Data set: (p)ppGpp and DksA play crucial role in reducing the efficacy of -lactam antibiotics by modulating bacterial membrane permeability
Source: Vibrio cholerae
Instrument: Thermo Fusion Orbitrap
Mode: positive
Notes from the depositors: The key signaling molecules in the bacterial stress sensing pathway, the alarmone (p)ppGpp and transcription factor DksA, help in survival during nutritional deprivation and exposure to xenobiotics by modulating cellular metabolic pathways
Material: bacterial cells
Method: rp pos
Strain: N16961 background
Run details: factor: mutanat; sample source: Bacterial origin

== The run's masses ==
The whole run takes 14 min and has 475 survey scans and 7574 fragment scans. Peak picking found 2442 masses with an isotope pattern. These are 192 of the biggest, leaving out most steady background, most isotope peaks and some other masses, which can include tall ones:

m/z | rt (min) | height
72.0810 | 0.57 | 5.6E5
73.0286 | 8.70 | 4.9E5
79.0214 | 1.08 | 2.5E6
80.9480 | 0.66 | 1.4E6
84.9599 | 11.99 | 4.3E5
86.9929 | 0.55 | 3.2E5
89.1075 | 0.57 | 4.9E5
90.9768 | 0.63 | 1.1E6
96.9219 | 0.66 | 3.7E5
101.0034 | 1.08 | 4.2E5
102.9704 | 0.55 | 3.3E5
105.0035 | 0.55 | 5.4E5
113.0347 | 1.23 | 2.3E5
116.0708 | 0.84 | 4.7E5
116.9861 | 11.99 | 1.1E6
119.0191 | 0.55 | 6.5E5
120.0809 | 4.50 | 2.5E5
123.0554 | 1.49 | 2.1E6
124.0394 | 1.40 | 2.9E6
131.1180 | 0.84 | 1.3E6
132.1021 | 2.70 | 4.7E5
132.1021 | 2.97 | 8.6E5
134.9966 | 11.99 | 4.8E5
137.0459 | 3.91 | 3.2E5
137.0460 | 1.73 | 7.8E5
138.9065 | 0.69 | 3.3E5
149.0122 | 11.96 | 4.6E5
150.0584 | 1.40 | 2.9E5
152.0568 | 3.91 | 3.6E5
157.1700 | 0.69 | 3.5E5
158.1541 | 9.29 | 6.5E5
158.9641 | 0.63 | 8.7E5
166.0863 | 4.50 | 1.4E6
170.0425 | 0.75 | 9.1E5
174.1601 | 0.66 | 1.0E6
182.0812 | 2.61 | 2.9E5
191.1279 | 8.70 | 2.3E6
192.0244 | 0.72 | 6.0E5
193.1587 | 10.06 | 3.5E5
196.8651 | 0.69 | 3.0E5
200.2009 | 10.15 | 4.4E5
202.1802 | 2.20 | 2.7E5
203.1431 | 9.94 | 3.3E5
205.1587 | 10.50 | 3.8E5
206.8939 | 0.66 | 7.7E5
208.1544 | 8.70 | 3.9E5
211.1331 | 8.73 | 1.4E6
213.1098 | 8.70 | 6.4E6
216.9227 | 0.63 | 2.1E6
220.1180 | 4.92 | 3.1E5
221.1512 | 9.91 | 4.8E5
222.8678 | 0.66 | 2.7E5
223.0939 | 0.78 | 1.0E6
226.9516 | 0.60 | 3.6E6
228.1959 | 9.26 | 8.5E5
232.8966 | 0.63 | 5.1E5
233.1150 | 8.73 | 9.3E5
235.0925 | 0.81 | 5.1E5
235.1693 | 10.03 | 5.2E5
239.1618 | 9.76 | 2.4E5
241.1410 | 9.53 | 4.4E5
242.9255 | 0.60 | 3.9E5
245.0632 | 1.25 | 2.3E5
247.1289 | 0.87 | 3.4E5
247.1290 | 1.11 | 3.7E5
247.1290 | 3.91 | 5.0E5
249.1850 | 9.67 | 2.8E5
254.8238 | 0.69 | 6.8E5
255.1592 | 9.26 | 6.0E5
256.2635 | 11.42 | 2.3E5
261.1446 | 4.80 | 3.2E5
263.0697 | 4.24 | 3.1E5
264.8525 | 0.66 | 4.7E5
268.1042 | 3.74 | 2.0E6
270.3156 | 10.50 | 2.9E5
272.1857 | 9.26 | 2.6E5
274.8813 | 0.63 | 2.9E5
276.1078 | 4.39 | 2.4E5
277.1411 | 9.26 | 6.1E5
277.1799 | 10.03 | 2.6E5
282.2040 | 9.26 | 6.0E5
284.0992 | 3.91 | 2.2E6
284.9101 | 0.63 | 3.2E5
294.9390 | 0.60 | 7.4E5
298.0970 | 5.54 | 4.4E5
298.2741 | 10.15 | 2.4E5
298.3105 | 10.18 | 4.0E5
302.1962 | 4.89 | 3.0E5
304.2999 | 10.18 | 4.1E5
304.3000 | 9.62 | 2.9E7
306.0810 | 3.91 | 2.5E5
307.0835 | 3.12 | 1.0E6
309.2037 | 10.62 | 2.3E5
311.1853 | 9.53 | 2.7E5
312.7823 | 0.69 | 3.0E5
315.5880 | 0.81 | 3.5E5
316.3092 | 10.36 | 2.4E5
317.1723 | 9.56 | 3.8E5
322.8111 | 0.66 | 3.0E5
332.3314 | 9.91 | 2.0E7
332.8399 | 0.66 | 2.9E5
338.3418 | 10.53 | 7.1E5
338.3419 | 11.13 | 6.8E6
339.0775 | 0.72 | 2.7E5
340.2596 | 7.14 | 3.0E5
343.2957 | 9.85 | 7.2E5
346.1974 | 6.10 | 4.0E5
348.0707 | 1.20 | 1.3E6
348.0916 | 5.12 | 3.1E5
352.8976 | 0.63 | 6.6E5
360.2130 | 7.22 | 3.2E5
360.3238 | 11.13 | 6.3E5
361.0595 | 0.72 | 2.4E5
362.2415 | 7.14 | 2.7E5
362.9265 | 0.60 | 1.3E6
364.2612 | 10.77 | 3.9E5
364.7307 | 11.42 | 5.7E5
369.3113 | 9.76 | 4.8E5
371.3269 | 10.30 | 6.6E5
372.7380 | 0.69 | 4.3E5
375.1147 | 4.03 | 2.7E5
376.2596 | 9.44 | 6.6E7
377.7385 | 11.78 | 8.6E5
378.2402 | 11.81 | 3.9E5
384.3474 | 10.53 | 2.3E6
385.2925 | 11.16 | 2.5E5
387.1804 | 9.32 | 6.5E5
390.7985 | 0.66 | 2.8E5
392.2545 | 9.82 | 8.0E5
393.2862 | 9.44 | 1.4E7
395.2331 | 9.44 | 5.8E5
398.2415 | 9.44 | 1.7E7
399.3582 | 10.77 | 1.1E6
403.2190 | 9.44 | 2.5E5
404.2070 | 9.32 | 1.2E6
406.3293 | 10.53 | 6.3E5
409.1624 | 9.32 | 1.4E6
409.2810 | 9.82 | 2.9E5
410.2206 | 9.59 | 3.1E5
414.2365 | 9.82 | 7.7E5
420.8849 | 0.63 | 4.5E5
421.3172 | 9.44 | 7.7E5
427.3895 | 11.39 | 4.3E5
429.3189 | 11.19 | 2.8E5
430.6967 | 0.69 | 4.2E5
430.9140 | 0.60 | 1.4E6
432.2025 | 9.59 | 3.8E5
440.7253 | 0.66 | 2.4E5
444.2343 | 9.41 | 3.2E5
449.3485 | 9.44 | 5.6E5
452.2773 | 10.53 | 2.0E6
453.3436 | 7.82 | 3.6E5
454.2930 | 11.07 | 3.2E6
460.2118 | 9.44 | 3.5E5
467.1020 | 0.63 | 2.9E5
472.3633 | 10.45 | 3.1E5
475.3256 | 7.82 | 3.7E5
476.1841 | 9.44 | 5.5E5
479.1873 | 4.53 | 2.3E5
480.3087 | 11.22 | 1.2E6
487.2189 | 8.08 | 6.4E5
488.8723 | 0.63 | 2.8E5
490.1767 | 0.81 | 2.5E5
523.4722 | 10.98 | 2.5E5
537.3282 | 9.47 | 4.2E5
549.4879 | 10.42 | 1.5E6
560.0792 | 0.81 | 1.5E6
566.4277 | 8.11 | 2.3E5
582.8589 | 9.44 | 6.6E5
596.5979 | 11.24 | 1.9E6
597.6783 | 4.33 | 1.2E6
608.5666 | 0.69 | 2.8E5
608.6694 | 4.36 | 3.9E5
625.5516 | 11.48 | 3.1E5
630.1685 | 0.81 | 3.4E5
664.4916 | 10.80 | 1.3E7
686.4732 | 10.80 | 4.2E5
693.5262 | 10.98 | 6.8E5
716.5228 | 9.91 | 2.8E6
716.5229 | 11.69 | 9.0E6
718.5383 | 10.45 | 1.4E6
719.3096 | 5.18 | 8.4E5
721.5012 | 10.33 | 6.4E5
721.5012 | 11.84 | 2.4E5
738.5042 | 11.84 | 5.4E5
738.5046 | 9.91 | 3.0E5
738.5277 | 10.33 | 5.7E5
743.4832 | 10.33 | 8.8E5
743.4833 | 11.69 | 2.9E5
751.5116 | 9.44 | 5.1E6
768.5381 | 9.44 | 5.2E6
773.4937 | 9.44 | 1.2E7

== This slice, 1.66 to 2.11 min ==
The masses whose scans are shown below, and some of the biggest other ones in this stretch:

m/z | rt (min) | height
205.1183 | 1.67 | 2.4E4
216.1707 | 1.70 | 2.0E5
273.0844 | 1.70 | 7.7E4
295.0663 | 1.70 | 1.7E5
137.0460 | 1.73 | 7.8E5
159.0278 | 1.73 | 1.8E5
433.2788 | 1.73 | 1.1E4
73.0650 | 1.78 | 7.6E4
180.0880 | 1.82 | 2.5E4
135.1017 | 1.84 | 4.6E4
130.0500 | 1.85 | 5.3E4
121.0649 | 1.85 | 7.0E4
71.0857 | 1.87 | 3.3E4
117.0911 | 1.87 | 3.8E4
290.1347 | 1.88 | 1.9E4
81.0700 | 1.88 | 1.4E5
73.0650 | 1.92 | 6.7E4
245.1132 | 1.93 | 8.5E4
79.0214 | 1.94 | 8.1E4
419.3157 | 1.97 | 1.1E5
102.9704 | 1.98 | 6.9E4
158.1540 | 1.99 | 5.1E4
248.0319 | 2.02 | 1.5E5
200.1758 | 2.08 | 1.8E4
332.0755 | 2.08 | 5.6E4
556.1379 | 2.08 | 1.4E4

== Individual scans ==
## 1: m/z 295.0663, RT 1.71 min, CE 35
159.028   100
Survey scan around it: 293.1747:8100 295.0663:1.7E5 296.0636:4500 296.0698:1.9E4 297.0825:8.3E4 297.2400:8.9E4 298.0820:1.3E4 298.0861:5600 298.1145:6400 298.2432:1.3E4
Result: The ion is C10H8N8NaO2+. This ion alone may not settle the call.
Peak assignments:
159.028: C5H4N4NaO+

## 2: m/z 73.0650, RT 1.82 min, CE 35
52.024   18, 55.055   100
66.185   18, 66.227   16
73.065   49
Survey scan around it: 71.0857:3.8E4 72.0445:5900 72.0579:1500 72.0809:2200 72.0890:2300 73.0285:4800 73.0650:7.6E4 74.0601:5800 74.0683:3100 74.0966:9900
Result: The ion is C4H9O+. This scan alone may not settle the call.
Peak assignments:
73.065: C4H9O+ (precursor)
55.055: C4H7+ (H2O lost)
Ranked candidates for C4H8O [M+H]+:
2-methylpropanal, CC(C)C=O (30%)
Butanone, CCC(C)=O (9%)
Butanal, CCCC=O (6%)
something else (55%)

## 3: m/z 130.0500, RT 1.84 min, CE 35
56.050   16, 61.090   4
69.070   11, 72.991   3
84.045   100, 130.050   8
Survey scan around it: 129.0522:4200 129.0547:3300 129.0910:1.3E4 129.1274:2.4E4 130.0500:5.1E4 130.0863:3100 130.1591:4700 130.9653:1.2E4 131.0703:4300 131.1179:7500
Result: Likely formula C5H7NO3 ([M+H]+, ion C5H8NO3+).
Peak assignments:
130.050: C5H8NO3+ (precursor)
84.045: C4H6NO+ (CH2O2 lost)
56.050: C3H6N+ (C2H2O3 lost)
Ranked candidates for C5H7NO3 [M+H]+:
Pyroglutamic acid, O=C1CCC(C(=O)O)N1 (41%)
4-Oxoproline, O=C1CNC(C(=O)O)C1 (7%)
3-methyl-4-oxoazetidine-2-carboxylic acid, CC1C(=O)NC1C(=O)O (6%)
something else (46%)

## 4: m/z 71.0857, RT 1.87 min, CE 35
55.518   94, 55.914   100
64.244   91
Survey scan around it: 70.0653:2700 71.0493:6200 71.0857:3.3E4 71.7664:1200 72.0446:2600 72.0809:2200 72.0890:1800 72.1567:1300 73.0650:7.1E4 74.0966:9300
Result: The ion is C5H11+. May be an in-source fragment. Much of the strong signal is not assigned to this ion.

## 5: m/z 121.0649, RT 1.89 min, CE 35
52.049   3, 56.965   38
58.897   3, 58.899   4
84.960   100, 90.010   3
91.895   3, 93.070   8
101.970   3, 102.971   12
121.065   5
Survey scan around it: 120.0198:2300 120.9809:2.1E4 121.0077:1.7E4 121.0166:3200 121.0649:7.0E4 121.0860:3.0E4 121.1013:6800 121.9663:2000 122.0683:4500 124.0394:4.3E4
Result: Best ion formula, uncertain: C8H9O+. This spectrum alone may not be enough to confirm it. Much of the strong signal is not assigned to this ion. The spectrum may be mixed.

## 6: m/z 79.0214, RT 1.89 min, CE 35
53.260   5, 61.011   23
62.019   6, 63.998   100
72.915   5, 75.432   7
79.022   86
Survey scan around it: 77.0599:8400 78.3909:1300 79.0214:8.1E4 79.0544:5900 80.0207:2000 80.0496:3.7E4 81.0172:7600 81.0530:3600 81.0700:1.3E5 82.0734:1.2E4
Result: Best structure, with high confidence: Dimethyl sulfoxide, C[S+](C)[O-] (C2H6OS, [M+H]+).
Peak assignments:
79.022: C2H7OS+ (precursor)
61.011: C2H5S+ (H2O lost)
Ranked candidates for C2H6OS [M+H]+:
Dimethyl sulfoxide, C[S+](C)[O-] (90%)
something else (10%)

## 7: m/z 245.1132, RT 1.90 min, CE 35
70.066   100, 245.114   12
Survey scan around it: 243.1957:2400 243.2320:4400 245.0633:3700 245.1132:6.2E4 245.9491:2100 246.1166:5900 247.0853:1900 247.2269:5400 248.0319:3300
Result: Best ion formula, uncertain: C10H17N2O5+.
Peak assignments:
245.114: C10H17N2O5+ (precursor)
70.066: C4H8N+
Ranked candidates for C10H16N2O5 [M+H]+:
Prolylglutamic acid, O=C(O)CCC(NC(=O)C1CCCN1)C(=O)O (22%)
something else (78%)

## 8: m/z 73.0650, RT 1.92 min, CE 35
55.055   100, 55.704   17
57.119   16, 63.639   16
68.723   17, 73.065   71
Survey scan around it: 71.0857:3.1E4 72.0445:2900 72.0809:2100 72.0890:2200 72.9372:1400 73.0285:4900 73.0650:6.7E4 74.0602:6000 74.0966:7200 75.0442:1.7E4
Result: The ion is C4H9O+. This scan alone may not settle the call.
Peak assignments:
73.065: C4H9O+ (precursor)
55.055: C4H7+ (H2O lost)
Ranked candidates for C4H8O [M+H]+:
2-methylpropanal, CC(C)C=O (13%)
Butanone, CCC(C)=O (7%)
Butanal, CCCC=O (4%)
something else (76%)

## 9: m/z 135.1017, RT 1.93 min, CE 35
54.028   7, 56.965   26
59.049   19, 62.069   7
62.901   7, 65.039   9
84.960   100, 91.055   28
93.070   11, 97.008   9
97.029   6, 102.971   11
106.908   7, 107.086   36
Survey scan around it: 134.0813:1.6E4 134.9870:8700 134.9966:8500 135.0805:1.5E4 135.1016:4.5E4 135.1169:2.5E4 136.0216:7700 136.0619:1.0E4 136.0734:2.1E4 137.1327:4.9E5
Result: Best ion formula, uncertain: C6H15O3+. Much of the strong signal is not assigned to this ion. The spectrum may be mixed.

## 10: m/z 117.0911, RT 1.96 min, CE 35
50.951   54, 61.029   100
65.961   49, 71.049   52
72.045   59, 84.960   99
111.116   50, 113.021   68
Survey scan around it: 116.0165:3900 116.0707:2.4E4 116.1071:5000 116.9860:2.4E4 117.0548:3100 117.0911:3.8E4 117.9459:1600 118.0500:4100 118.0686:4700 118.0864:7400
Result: Likely formula C6H12O2 ([M+H]+, ion C6H13O2+). Much of the strong signal is not assigned to this ion.

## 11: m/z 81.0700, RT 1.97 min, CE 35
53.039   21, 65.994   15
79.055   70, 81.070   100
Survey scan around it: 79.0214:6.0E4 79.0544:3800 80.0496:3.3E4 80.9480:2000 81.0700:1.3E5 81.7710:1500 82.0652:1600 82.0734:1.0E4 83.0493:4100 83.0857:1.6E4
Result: Best ion formula, uncertain: C6H9+.

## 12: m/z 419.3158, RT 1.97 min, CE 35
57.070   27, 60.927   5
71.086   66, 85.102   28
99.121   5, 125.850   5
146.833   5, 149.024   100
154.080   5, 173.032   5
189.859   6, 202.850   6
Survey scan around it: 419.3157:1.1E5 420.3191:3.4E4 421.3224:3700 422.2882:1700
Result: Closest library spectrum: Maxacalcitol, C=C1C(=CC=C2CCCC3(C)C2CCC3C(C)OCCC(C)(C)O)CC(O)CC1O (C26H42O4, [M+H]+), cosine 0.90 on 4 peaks; too weak to name it. Ranked ion formulas (unconfirmed): C26H43O4+ 0.81. If right, neutral C26H42O4, [M+H]+. Assuming C26H43O4+: fragments: 149.024 C8H5O3+, 85.102 C6H13+, 71.086 C5H11+, 57.070 C4H9+.

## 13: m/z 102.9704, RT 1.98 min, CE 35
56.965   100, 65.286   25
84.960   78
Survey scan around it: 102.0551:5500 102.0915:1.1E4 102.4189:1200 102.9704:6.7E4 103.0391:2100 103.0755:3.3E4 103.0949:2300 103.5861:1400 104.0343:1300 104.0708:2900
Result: Likely inorganic or metal-containing ion.

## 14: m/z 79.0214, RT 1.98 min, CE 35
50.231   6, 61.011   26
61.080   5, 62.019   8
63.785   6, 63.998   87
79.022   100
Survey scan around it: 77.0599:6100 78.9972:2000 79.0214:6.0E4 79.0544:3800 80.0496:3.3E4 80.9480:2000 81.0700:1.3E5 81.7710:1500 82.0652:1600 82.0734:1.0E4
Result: Best structure, with high confidence: Dimethyl sulfoxide, C[S+](C)[O-] (C2H6OS, [M+H]+).
Peak assignments:
79.022: C2H7OS+ (precursor)
61.011: C2H5S+ (H2O lost)
Ranked candidates for C2H6OS [M+H]+:
Dimethyl sulfoxide, C[S+](C)[O-] (90%)
something else (10%)

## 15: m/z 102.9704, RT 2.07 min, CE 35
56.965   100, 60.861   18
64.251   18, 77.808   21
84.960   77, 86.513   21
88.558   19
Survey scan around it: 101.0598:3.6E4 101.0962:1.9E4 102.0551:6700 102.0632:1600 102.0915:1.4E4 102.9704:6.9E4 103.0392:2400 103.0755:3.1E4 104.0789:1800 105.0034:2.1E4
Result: Likely inorganic or metal-containing ion.

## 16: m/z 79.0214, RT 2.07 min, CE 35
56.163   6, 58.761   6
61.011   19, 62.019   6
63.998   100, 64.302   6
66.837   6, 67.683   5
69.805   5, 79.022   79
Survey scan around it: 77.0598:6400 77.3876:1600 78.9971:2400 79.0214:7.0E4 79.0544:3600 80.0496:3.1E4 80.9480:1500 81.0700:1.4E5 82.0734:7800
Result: Best structure, with high confidence: Dimethyl sulfoxide, C[S+](C)[O-] (C2H6OS, [M+H]+).
Peak assignments:
79.022: C2H7OS+ (precursor)
61.011: C2H5S+ (H2O lost)
Ranked candidates for C2H6OS [M+H]+:
Dimethyl sulfoxide, C[S+](C)[O-] (90%)
something else (10%)

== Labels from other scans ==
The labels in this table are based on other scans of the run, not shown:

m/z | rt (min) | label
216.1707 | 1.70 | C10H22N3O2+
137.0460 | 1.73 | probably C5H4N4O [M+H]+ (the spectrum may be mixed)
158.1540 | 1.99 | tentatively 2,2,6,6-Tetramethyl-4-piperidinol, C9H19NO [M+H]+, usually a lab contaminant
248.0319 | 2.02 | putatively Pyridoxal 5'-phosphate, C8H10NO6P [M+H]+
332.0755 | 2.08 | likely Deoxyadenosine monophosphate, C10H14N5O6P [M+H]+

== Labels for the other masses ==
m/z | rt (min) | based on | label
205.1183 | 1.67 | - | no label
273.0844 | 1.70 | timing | probably [2M+H]+ of the molecule that gives 137.0460 (C5H4N4O)
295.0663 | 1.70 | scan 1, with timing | probably [2M+Na]+ of the molecule that gives 137.0460 (C5H4N4O)
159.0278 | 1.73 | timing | probably [M+Na]+ of the molecule that gives 137.0460 (C5H4N4O)
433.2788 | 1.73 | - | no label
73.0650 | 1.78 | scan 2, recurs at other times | probably C4H9O+ (perhaps background, or a peak's tail)
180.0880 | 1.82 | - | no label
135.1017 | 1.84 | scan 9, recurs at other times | tentatively C6H15O3+ (the spectrum may be mixed) (perhaps background, or a peak's tail)
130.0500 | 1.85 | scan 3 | probably C5H7NO3 [M+H]+
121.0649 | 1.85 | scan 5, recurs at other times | tentatively C8H9O+ (the spectrum may be mixed) (perhaps background, or a peak's tail)
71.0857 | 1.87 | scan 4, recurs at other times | probably C5H11+ (the spectrum may be mixed) (perhaps background, or a peak's tail)
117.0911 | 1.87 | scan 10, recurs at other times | probably C6H12O2 [M+H]+ (the spectrum may be mixed) (perhaps background, or a peak's tail)
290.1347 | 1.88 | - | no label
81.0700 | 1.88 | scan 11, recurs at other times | tentatively C6H9+ (perhaps background, or a peak's tail)
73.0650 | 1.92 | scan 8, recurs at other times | probably C4H9O+ (perhaps background, or a peak's tail)
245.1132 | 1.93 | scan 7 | tentatively C10H17N2O5+
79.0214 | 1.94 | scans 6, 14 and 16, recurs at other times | Dimethyl sulfoxide, C2H6OS [M+H]+, usually a lab contaminant (perhaps background, or a peak's tail)
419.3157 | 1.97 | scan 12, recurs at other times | no label (perhaps background, or a peak's tail)
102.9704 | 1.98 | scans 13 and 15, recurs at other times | probably an inorganic or metal-containing ion (perhaps background, or a peak's tail)
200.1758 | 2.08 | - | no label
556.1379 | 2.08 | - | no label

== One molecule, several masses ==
- At 1.73 min, 4 masses probably come from one molecule, C5H4N4O: 137.0460 [M+H]+, 159.0278 [M+Na]+, 273.0844 [2M+H]+ and 295.0663 [2M+Na]+.